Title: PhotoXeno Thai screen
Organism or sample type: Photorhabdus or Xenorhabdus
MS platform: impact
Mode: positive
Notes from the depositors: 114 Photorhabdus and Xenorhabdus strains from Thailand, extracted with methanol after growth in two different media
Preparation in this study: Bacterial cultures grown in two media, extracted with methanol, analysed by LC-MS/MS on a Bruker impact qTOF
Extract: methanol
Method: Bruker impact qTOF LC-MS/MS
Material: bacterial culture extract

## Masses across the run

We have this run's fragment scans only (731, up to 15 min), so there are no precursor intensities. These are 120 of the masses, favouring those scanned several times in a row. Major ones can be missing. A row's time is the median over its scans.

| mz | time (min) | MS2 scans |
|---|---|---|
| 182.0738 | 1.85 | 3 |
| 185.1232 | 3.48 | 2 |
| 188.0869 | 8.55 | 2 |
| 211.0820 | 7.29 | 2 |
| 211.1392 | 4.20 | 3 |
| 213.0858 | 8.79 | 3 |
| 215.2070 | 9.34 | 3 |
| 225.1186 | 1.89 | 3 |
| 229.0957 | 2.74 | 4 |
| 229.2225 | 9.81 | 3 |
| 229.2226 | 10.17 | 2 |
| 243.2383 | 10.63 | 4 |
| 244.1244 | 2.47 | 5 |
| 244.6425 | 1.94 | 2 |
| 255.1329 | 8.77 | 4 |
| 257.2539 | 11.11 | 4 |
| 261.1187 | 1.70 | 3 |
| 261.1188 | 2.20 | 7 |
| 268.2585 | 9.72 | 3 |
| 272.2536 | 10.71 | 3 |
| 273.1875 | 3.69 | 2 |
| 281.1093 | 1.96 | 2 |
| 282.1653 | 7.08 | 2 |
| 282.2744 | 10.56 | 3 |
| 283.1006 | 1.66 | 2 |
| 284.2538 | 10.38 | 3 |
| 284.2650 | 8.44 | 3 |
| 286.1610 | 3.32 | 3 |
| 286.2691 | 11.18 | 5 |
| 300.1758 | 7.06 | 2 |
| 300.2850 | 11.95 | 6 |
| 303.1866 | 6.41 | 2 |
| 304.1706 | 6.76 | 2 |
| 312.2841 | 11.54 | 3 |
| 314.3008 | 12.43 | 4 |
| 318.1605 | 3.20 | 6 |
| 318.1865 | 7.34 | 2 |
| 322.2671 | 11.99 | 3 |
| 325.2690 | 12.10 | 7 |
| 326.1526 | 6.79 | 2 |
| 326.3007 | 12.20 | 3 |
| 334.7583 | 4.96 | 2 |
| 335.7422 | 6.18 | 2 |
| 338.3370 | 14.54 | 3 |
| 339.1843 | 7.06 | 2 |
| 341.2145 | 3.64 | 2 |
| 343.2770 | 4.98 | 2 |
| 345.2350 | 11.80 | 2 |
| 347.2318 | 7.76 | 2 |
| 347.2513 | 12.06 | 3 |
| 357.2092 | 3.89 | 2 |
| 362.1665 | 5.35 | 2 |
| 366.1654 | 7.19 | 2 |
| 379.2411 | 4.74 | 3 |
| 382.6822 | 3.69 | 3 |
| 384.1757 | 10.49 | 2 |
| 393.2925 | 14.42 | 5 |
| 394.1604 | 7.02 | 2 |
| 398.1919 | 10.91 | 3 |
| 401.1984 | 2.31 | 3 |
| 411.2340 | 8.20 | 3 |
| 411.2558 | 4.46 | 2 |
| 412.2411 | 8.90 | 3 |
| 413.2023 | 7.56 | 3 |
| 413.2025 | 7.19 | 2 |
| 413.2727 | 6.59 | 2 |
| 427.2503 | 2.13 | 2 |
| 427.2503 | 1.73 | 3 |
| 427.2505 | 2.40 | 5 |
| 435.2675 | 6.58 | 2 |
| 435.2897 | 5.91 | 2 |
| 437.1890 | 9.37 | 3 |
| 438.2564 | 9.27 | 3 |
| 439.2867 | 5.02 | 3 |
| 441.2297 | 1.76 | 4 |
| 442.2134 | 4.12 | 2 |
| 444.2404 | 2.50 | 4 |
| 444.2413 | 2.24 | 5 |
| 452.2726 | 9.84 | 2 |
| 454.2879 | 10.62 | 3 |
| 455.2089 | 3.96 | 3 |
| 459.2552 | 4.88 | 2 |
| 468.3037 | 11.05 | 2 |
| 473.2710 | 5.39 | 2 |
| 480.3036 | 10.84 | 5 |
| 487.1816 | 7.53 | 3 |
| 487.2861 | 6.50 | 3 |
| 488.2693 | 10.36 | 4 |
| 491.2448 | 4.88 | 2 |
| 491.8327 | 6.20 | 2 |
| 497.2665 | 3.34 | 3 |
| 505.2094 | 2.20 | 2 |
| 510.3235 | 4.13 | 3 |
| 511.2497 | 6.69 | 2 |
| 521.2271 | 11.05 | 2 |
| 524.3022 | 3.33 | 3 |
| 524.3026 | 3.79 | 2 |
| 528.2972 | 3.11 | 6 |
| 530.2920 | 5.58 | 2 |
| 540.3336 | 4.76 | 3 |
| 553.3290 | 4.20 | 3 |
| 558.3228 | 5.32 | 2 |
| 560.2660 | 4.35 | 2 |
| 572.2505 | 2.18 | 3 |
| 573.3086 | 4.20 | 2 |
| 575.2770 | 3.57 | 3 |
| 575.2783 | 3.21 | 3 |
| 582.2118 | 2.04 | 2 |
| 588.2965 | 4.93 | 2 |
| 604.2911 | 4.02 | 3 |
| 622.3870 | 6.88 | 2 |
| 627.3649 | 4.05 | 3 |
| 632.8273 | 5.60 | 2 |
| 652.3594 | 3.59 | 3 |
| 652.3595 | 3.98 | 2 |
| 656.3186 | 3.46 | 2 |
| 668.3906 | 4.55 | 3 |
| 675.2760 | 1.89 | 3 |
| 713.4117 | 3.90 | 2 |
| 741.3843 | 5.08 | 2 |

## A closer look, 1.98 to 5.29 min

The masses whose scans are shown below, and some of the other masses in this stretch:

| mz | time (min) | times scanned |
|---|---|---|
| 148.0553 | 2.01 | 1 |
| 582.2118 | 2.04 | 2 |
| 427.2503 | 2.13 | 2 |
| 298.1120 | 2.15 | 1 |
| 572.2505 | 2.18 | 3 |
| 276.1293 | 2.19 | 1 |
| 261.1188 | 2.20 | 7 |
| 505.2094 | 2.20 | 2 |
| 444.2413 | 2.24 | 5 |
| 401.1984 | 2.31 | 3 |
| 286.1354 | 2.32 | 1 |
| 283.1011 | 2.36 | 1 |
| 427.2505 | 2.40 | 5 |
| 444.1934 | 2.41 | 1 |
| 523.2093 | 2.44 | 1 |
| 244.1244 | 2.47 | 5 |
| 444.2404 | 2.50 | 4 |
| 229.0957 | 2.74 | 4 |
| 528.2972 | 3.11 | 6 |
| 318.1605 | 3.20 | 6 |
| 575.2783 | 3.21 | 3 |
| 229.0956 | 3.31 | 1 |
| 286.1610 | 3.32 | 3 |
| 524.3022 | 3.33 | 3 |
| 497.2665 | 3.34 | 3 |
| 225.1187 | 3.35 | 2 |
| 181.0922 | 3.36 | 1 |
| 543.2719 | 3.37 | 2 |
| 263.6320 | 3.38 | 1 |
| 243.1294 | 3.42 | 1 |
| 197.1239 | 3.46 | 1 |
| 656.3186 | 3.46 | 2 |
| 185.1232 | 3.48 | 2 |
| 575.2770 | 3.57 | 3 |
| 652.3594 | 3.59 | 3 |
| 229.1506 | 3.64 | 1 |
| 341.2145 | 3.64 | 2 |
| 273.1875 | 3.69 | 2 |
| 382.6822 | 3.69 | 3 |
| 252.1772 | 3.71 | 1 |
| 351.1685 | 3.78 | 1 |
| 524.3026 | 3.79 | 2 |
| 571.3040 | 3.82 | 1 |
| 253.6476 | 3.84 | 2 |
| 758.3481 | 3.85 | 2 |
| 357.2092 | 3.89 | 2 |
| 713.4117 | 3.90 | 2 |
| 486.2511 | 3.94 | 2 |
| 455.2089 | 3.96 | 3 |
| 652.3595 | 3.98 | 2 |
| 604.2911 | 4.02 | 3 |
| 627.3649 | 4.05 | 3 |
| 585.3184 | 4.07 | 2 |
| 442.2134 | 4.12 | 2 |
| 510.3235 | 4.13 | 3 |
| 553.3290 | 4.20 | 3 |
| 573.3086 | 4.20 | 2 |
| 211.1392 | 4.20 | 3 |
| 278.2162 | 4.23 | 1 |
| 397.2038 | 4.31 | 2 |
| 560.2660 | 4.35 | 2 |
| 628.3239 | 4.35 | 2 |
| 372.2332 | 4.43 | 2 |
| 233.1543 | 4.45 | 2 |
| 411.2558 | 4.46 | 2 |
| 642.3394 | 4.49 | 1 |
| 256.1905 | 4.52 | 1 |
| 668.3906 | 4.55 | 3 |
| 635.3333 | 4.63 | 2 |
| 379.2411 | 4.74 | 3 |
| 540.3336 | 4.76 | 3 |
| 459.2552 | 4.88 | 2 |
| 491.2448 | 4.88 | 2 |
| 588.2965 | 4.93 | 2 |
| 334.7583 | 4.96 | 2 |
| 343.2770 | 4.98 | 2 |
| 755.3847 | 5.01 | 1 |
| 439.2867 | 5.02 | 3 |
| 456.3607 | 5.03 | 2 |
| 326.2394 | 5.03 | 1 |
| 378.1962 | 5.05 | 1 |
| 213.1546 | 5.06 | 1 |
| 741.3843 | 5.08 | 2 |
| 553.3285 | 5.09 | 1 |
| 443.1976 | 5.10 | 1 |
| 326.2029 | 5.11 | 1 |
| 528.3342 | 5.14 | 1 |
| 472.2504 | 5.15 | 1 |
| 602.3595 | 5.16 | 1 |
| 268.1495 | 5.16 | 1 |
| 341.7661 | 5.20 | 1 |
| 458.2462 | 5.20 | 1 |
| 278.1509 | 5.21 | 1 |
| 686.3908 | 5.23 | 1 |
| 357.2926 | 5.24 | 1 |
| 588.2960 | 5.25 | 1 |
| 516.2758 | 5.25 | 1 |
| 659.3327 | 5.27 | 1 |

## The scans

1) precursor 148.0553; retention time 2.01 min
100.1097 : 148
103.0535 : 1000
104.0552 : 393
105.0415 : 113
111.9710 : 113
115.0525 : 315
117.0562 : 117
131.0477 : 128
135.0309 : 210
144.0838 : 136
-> Formula: undetermined. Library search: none.

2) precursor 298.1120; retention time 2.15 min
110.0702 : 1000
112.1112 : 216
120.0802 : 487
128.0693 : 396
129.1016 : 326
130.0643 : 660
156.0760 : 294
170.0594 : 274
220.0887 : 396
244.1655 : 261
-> Small ions: 112.1112 C7H14N+. Formula: undetermined. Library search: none.

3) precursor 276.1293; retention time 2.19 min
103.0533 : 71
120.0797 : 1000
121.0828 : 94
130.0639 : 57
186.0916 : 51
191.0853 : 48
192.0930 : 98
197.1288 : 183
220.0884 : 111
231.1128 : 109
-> Ion formula probably C14H18N3O3+. A better scan would help confirm this. Estimated probability 0.56.
Peak assignments:
  103.0533 C8H7+
  130.0639 C9H8N+
  186.0916 C12H12NO+ (loss of C2H6N2O2)
  231.1128 C13H15N2O2+ (loss of CH3NO)
Structure candidates for C14H17N3O3 [M+H]+, most likely first:
  Cyclo(S-Phe-S-Gln), NC(=O)CCC1NC(=O)C(Cc2ccccc2)NC1=O, p=0.39
  not listed, p=0.61

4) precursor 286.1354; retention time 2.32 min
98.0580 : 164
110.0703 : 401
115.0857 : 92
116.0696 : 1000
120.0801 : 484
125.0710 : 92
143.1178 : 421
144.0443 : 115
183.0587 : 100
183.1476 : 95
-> Small ions: 116.0696 C5H10NO2+, 115.0857 C5H11N2O+. Formula: undetermined. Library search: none.

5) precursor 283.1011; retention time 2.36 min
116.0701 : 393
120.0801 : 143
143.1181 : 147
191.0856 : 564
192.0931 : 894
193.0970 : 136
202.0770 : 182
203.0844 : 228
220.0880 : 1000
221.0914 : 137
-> The ion is C14H16N2NaO3+. Another ion of the same compound would help confirm this.

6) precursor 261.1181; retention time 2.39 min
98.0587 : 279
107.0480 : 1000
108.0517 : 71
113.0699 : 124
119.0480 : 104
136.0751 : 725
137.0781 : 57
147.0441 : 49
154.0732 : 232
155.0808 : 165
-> Likely cyclo(tyrosyl-prolyl), O=C1NC(Cc2ccc(O)cc2)C(=O)N2CCCC12 or a close isomer (C14H16N2O3, [M+H]+). Estimated probability 0.87. Likely class: Carboxylic acids and derivatives.
Peak assignments:
  98.0587 C5H8NO+
  107.0480 C7H7O+
  113.0699 C5H9N2O+
  119.0480 C8H7O+
  136.0751 C8H10NO+
  147.0441 C9H7O2+
  155.0808 C7H11N2O2+

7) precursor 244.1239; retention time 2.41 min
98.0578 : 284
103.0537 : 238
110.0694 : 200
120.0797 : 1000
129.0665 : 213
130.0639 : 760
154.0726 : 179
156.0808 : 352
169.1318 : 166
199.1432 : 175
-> Formula: undetermined. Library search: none.

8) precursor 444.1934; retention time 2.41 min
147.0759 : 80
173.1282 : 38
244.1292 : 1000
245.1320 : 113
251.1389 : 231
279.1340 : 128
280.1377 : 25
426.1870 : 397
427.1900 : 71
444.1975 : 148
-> Candidate ion formulas, none certain: C23H30N3O4S+ 0.23; C19H30N3O9+ 0.09. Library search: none.

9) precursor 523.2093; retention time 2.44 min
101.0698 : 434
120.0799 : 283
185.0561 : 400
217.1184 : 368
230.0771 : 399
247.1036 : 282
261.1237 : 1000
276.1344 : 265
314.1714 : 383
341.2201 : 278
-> Likely formula C22H30N6O9 ([M+H]+, ion C22H31N6O9+). Estimated probability 0.82.
Peak assignments:
  101.0698 C4H9N2O+
Structure candidates for C22H30N6O9 [M+H]+, most likely first:
  NC(=O)CCC(NC(=O)C(CC(=O)O)NC(=O)C(N)CC(N)=O)C(=O)NC(Cc1ccccc1)C(=O)O (in silico), p=0.15
  not listed, p=0.85

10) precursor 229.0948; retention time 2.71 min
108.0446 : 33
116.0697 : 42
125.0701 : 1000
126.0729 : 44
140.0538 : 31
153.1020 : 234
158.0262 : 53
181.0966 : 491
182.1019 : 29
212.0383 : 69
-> Candidate ion formulas, none certain: C13H13N2O2+ 0.65. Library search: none.

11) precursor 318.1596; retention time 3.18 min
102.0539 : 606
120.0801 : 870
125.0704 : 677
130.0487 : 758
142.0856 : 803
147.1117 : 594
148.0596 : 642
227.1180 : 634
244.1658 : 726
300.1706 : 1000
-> Ion formula probably C13H24N3O6+. Estimated probability 0.52.
Peak assignments:
  102.0539 C4H8NO2+
  125.0704 C6H9N2O+
  130.0487 C5H8NO3+
  142.0856 C7H12NO2+
  147.1117 C6H15N2O2+
  148.0596 C5H10NO4+
  244.1658 C11H22N3O3+ (loss of C2H2O3)

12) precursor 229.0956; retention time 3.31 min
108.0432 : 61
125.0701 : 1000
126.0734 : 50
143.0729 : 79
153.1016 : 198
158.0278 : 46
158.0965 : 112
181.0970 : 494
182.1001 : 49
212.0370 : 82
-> Candidate ion formulas, none certain: C13H13N2O2+ 0.71. If C13H13N2O2+: fragment formulas: 158.0965 C11H12N+, 125.0701 C6H9N2O+, 108.0432 C6H6NO+. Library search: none.

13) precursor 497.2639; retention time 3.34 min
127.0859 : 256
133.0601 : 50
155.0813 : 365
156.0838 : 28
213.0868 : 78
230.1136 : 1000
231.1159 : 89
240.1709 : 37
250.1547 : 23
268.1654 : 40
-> [M+H]+ of C22H36N6O7; a weak lead is CCC(C)C(NC(=O)C1CCCN1C(=O)CN)C(=O)N1CCCC1C(=O)NC(CC(N)=O)C(=O)O or something close to it. Estimated probability 0.52.
Peak assignments:
  127.0859 C6H11N2O+
  133.0601 C4H9N2O3+
  155.0813 C7H11N2O2+

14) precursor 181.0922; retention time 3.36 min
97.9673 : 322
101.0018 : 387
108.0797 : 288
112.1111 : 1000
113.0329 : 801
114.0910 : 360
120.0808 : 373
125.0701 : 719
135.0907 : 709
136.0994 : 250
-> Small ions: 112.1111 C7H14N+. Formula: undetermined. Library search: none.

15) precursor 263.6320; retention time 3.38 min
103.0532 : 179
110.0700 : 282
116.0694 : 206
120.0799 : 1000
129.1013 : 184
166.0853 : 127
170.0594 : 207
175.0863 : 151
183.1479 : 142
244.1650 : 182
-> Formula: undetermined. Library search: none.

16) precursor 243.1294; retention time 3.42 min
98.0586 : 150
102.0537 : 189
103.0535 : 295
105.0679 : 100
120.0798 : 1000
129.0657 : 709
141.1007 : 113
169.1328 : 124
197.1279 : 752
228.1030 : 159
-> Likely formula C11H18N2O4 ([M+H]+, ion C11H19N2O4+). A better scan would help confirm this. Estimated probability 0.82.
Peak assignments:
  98.0586 C5H8NO+
  102.0537 C4H8NO2+
  103.0535 C8H7+
  105.0679 C8H9+
  129.0657 C5H9N2O2+
  141.1007 C7H13N2O+
  169.1328 C9H17N2O+ (loss of C2H2O3)
  197.1279 C10H17N2O2+ (loss of CH2O2)

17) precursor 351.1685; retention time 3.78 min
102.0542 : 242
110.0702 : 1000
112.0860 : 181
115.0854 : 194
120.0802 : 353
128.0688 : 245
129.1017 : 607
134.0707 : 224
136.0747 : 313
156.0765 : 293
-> Candidate ion formulas, none certain: C21H23N2O3+ 0.68. Top candidate: [M+H]+ of C21H22N2O3. If C21H23N2O3+: assigned product ions: 136.0747 C8H10NO+, 129.1017 C6H13N2O+, 128.0688 C6H10NO2+, 115.0854 C5H11N2O+, 102.0542 C4H8NO2+. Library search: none.

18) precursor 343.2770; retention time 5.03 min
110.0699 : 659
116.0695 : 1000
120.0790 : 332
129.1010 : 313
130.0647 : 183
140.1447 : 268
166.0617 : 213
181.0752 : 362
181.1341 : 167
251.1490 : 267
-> Ion formula probably C16H35N6O2+. A better scan would help confirm this. Estimated probability 0.71.
Peak assignments:
  110.0699 C5H8N3+
  116.0695 C5H10NO2+
  129.1010 C6H13N2O+
  130.0647 C9H8N+
  166.0617 C7H8N3O2+
  181.0752 C12H9N2+
  181.1341 C10H17N2O+

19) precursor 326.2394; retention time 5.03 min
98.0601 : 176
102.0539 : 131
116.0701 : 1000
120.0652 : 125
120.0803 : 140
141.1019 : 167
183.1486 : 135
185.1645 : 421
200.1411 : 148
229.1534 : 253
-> Small ions: 116.0701 C5H10NO2+, 102.0539 C4H8NO2+. Candidate ion formulas, none certain: C17H32N3O3+ 0.09. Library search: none.

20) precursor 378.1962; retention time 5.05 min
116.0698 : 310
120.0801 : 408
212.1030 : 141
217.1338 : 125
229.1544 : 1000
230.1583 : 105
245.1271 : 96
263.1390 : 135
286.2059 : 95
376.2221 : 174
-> Ion formula probably C19H28N3O5+. A better scan would help confirm this. Estimated probability 0.76.
Peak assignments:
  116.0698 C5H10NO2+
  212.1030 C9H14N3O3+
  217.1338 C13H17N2O+
  229.1544 C11H21N2O3+
  245.1271 C14H17N2O2+
  263.1390 C14H19N2O3+

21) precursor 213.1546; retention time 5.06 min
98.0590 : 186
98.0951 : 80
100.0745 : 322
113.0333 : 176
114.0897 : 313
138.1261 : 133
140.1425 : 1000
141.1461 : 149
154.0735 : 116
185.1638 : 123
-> Small ions: 140.1425 C9H18N+. Formula: undetermined. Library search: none.

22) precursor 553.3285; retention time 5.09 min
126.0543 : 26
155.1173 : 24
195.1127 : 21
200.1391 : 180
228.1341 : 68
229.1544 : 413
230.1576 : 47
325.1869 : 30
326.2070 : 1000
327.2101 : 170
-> [M+H]+ of C26H44N6O7; a weak lead is CCC(C)C(NC(=O)C(N)CC(N)=O)C(=O)N1CCCC1C(=O)N1CCCC1C(=O)NC(CC(C)C)C(=O)O or something close to it. Estimated probability 0.52.
Peak assignments:
  200.1391 C9H18N3O2+
  228.1341 C10H18N3O3+
  229.1544 C11H21N2O3+

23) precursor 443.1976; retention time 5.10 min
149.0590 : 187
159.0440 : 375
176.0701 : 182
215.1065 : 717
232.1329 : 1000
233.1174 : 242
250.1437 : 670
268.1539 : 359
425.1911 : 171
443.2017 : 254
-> Likely Amicoumacin B, CC(C)CC(NC(=O)C(O)C(O)C(N)CC(=O)O)C(O)Cc1cccc(O)c1C(=O)O (C20H30N2O9, [M+H]+). Estimated probability 0.74.
Peak assignments:
  149.0590 C9H9O2+
  159.0440 C10H7O2+
  176.0701 C10H10NO2+
  215.1065 C14H15O2+
  232.1329 C14H18NO2+
  233.1174 C14H17O3+
  250.1437 C14H20NO3+
  268.1539 C14H22NO4+ from *NC(CC(C)C)C(O)Cc1cccc(O)c1C(=O)O
  425.1911 C20H29N2O8+ (loss of H2O)
  443.2017 precursor
Structure candidates for C20H30N2O9 [M+H]+, most likely first:
  Amicoumacin B, CC(C)CC(NC(=O)C(O)C(O)C(N)CC(=O)O)C(O)Cc1cccc(O)c1C(=O)O, p=0.74
  not listed, p=0.26

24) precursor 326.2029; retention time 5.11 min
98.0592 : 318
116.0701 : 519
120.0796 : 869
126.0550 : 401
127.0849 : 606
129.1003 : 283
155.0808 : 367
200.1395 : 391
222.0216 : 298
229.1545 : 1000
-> Ion formula probably C16H28N3O4+. A better scan would help confirm this. Estimated probability 0.69.
Peak assignments:
  98.0592 C5H8NO+
  116.0701 C5H10NO2+
  126.0550 C6H8NO2+
  127.0849 C6H11N2O+
  129.1003 C6H13N2O+
  155.0808 C7H11N2O2+
  229.1545 C11H21N2O3+ (loss of C5H7NO)

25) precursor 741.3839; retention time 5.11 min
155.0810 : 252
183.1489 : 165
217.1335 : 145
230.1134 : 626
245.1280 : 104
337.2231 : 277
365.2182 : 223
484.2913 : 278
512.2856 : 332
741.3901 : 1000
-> [M+H]+ of C36H52N8O9; a weak lead is CCC(C)C(NC(=O)C1CCCN1C(=O)CNC(=O)C1CCCN1C(=O)C(N)Cc1ccccc1)C(=O)N1CCCC1C(=O)NC(CC(N)=O)C(=O)O or something close to it. Estimated probability 0.54.
Peak assignments:
  155.0810 C7H11N2O2+
  183.1489 C10H19N2O+
  217.1335 C13H17N2O+
  741.3901 precursor

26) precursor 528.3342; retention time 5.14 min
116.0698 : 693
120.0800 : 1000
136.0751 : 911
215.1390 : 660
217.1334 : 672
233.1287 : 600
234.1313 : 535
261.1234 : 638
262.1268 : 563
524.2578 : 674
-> Likely formula C25H45N5O7 ([M+H]+, ion C25H46N5O7+). A better scan would help confirm this. Estimated probability 0.72.
Peak assignments:
  116.0698 C5H10NO2+
  136.0751 C8H10NO+
  215.1390 C10H19N2O3+
  217.1334 C13H17N2O+

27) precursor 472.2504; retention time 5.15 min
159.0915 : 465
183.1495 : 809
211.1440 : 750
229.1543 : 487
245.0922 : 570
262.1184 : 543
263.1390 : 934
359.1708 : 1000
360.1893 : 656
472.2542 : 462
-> Likely formula C24H33N5O5 ([M+H]+, ion C24H34N5O5+). Estimated probability 0.81.
Peak assignments:
  159.0915 C10H11N2+
  183.1495 C10H19N2O+
  211.1440 C11H19N2O2+
  229.1543 C11H21N2O3+
  360.1893 C19H26N3O4+
  472.2542 precursor

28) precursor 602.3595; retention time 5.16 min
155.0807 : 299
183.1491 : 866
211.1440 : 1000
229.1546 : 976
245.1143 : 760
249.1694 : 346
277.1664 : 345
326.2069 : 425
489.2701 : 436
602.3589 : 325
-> Likely formula C30H47N7O6 ([M+H]+, ion C30H48N7O6+). A better scan would help confirm this. Estimated probability 0.84.
Peak assignments:
  155.0807 C7H11N2O2+
  183.1491 C10H19N2O+
  211.1440 C11H19N2O2+
  489.2701 C25H37N4O6+
  602.3589 precursor

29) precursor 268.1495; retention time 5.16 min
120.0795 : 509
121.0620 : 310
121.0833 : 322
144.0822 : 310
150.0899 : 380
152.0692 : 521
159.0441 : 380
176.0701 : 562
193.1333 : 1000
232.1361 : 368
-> Ion formula probably C14H22NO4+. A better scan would help confirm this. Some main peaks are unassigned, so the spectrum may be mixed.

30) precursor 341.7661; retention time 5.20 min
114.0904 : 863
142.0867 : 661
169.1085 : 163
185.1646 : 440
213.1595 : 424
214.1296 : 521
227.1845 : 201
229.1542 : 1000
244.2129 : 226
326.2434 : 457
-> Formula: undetermined. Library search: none.

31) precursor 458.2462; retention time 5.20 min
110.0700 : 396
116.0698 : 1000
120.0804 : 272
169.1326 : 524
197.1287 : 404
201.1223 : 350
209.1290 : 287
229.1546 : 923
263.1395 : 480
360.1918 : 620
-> Ion formula probably C22H32N7O4+. A better scan would help confirm this. Estimated probability 0.69.
Peak assignments:
  110.0700 C5H8N3+
  116.0698 C5H10NO2+
  169.1326 C9H17N2O+
  197.1287 C10H17N2O2+
  201.1223 C9H17N2O3+
  229.1546 C11H21N2O3+

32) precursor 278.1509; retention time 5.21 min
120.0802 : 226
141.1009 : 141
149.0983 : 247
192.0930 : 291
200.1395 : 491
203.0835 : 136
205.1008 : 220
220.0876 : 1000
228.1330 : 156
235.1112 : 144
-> Candidate ion formulas, none certain: C11H24N3O3S+ 0.14. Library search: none.

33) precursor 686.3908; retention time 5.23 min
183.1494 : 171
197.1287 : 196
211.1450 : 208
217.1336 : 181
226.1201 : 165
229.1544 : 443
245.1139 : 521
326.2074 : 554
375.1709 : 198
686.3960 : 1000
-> Ion formula probably C33H52N9O7+. A better scan would help confirm this. Estimated probability 0.58.
Peak assignments:
  183.1494 C10H19N2O+
  197.1287 C10H17N2O2+
  217.1336 C13H17N2O+
  226.1201 C15H16NO+
  229.1544 C11H21N2O3+
  686.3960 precursor
Structure candidates for C33H51N9O7 [M+H]+, most likely first:
  CCC(C)C(NC(=O)C1CCCN1C(=O)C(Cc1ccccc1)NC(=O)C1CCCN1C(=O)CNC(=O)C(N)CCCNC(=N)N)C(=O)O, p=0.33
  not listed, p=0.67

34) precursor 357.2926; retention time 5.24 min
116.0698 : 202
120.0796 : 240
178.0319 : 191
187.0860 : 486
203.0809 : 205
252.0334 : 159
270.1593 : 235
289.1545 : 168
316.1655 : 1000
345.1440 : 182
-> Small ions: 116.0698 C5H10NO2+. Formula: undetermined. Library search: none.

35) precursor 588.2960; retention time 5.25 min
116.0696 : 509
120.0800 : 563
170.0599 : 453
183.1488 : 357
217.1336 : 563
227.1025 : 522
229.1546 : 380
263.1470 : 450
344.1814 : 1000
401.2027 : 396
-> Likely formula C29H41N5O8 ([M+H]+, ion C29H42N5O8+). Estimated probability 0.88. Likely class: Polypeptides. A better scan would help confirm this.
Peak assignments:
  116.0696 C5H10NO2+
  170.0599 C11H8NO+
  183.1488 C10H19N2O+
  217.1336 C13H17N2O+
  227.1025 C10H15N2O4+
Structure candidates for C29H41N5O8 [M+H]+, most likely first:
  CC(C)C(NC(=O)C(CCC(=O)O)NC(=O)C1CCCN1C(=O)C(Cc1ccccc1)NC(=O)C1CCCN1)C(=O)O (in silico), p=0.14
  not listed, p=0.86

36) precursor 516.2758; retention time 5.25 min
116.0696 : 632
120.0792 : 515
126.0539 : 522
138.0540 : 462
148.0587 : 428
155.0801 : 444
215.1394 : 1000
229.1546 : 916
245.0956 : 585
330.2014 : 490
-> Ion formula probably C26H38N5O6+. Estimated probability 0.51.
Peak assignments:
  116.0696 C5H10NO2+
  126.0539 C6H8NO2+
  138.0540 C7H8NO2+
  148.0587 C5H10NO4+
  155.0801 C7H11N2O2+
  245.0956 C18H13O+

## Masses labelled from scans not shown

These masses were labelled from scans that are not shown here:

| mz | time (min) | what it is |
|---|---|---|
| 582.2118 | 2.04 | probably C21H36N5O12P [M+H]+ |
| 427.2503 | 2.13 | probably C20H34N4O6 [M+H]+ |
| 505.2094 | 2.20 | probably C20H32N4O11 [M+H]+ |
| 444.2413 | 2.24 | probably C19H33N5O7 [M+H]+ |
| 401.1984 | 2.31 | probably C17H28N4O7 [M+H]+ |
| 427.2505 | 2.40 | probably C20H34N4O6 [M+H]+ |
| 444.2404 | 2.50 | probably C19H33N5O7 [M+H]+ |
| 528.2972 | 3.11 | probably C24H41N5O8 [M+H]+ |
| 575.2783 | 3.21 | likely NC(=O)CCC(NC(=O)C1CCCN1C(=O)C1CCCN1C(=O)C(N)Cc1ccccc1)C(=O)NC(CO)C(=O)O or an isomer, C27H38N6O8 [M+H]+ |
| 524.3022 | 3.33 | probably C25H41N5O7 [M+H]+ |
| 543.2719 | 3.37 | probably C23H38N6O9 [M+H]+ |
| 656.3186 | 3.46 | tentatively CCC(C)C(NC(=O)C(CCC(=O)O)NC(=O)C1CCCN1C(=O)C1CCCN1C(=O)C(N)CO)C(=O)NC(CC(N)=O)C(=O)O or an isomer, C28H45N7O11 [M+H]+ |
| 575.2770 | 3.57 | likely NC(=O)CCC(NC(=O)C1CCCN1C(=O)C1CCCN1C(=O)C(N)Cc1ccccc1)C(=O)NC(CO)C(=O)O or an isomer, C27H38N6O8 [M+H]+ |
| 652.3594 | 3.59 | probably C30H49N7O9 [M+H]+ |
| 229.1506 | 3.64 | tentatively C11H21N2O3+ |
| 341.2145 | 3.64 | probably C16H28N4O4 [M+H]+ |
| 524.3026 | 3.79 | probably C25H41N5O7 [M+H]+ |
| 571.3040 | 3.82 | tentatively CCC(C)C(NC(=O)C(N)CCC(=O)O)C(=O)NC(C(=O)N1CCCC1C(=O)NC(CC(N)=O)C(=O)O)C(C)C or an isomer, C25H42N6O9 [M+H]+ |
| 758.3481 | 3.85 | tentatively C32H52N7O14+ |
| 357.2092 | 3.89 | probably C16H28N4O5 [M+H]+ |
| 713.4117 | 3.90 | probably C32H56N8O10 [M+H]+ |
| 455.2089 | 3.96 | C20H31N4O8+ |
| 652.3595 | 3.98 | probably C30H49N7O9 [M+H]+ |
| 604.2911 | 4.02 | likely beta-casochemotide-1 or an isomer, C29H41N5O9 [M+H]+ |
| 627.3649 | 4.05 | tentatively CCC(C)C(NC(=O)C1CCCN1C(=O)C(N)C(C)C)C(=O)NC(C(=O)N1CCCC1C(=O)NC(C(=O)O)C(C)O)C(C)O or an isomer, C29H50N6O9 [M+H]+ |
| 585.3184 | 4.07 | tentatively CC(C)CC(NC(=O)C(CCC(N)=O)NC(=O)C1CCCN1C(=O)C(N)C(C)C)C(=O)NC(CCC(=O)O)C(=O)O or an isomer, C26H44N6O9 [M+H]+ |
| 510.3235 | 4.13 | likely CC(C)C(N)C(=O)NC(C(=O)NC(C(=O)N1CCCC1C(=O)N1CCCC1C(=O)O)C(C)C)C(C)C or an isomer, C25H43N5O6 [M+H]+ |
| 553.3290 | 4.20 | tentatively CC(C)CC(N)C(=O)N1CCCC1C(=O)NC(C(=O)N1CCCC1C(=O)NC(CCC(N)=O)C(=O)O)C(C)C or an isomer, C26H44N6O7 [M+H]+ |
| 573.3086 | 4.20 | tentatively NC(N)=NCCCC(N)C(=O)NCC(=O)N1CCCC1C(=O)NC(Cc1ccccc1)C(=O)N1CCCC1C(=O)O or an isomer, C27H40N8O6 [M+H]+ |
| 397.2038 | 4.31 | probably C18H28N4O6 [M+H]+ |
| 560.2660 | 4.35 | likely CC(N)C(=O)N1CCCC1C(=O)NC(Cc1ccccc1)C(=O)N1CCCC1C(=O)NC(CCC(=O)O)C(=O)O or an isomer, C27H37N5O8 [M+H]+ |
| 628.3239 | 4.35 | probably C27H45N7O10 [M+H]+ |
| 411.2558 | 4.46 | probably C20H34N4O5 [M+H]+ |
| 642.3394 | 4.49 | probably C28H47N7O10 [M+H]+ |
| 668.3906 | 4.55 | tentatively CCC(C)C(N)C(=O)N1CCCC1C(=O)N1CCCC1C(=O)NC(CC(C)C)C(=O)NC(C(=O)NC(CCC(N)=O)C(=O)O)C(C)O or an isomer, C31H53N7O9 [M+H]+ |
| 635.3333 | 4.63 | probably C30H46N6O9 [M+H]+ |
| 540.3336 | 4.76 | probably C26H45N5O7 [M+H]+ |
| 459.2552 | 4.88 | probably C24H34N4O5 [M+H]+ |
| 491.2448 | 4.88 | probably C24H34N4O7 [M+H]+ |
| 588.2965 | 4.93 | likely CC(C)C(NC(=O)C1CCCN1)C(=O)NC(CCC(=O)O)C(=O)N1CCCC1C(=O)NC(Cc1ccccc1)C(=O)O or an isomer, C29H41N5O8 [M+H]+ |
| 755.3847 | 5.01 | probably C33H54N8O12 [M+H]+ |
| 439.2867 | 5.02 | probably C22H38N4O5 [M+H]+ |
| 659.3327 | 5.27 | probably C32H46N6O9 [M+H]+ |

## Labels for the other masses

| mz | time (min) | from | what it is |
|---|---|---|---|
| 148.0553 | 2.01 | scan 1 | unassigned |
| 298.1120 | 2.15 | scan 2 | unassigned |
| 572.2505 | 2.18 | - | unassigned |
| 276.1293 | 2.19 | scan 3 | tentatively C14H18N3O3+ |
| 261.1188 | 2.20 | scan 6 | likely cyclo(tyrosyl-prolyl) or an isomer, C14H16N2O3 [M+H]+ |
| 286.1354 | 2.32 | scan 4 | unassigned |
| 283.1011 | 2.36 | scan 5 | probably C14H16N2NaO3+ |
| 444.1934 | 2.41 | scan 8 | unassigned |
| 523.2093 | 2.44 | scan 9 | probably C22H30N6O9 [M+H]+ |
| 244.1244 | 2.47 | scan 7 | unassigned |
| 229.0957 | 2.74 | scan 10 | unassigned |
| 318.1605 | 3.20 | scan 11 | tentatively C13H24N3O6+ |
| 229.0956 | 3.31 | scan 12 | unassigned |
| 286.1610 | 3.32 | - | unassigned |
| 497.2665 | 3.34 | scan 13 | tentatively CCC(C)C(NC(=O)C1CCCN1C(=O)CN)C(=O)N1CCCC1C(=O)NC(CC(N)=O)C(=O)O or an isomer, C22H36N6O7 [M+H]+ |
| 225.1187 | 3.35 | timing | probably [M+H-H2O]+ of the molecule that gives 243.1294 (C11H18N2O4) |
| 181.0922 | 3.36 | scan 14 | unassigned |
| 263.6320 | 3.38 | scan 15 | unassigned |
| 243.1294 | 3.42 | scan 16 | probably C11H18N2O4 [M+H]+ |
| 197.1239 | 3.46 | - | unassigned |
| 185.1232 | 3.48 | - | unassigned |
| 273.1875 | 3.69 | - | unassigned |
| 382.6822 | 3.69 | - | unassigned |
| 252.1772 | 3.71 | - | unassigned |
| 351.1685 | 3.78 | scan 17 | unassigned |
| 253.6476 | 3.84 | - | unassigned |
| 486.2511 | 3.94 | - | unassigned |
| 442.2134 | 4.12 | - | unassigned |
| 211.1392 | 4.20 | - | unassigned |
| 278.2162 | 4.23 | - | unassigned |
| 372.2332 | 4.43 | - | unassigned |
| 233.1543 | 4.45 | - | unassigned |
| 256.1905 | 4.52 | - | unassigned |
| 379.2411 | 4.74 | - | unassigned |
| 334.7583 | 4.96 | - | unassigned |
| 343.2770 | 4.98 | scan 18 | tentatively C16H35N6O2+ |
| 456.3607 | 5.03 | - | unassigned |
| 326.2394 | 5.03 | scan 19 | unassigned |
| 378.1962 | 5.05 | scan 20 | tentatively C19H28N3O5+ |
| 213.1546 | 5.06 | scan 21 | unassigned |
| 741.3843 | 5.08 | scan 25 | tentatively CCC(C)C(NC(=O)C1CCCN1C(=O)CNC(=O)C1CCCN1C(=O)C(N)Cc1ccccc1)C(=O)N1CCCC1C(=O)NC(CC(N)=O)C(=O)O or an isomer, C36H52N8O9 [M+H]+ |
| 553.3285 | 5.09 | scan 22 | tentatively CCC(C)C(NC(=O)C(N)CC(N)=O)C(=O)N1CCCC1C(=O)N1CCCC1C(=O)NC(CC(C)C)C(=O)O or an isomer, C26H44N6O7 [M+H]+ |
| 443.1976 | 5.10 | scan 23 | likely Amicoumacin B, C20H30N2O9 [M+H]+ |
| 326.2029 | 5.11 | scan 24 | tentatively C16H28N3O4+ |
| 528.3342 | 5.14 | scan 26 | probably C25H45N5O7 [M+H]+ |
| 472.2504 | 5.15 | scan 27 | probably C24H33N5O5 [M+H]+ |
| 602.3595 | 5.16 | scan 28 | probably C30H47N7O6 [M+H]+ |
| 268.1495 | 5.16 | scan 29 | tentatively C14H22NO4+ (the spectrum may be mixed) |
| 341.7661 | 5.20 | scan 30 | unassigned |
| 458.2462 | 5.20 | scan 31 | tentatively C22H32N7O4+ |
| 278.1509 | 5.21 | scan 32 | unassigned |
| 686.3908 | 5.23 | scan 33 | tentatively C33H52N9O7+ |
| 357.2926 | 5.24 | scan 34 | unassigned |
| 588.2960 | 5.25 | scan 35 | probably C29H41N5O8 [M+H]+ |
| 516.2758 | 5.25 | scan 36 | tentatively C26H38N5O6+ |

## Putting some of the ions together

- At 3.42 min, 2 masses probably come from one molecule, C11H18N2O4: 243.1294 [M+H]+ and 225.1187 [M+H-H2O]+.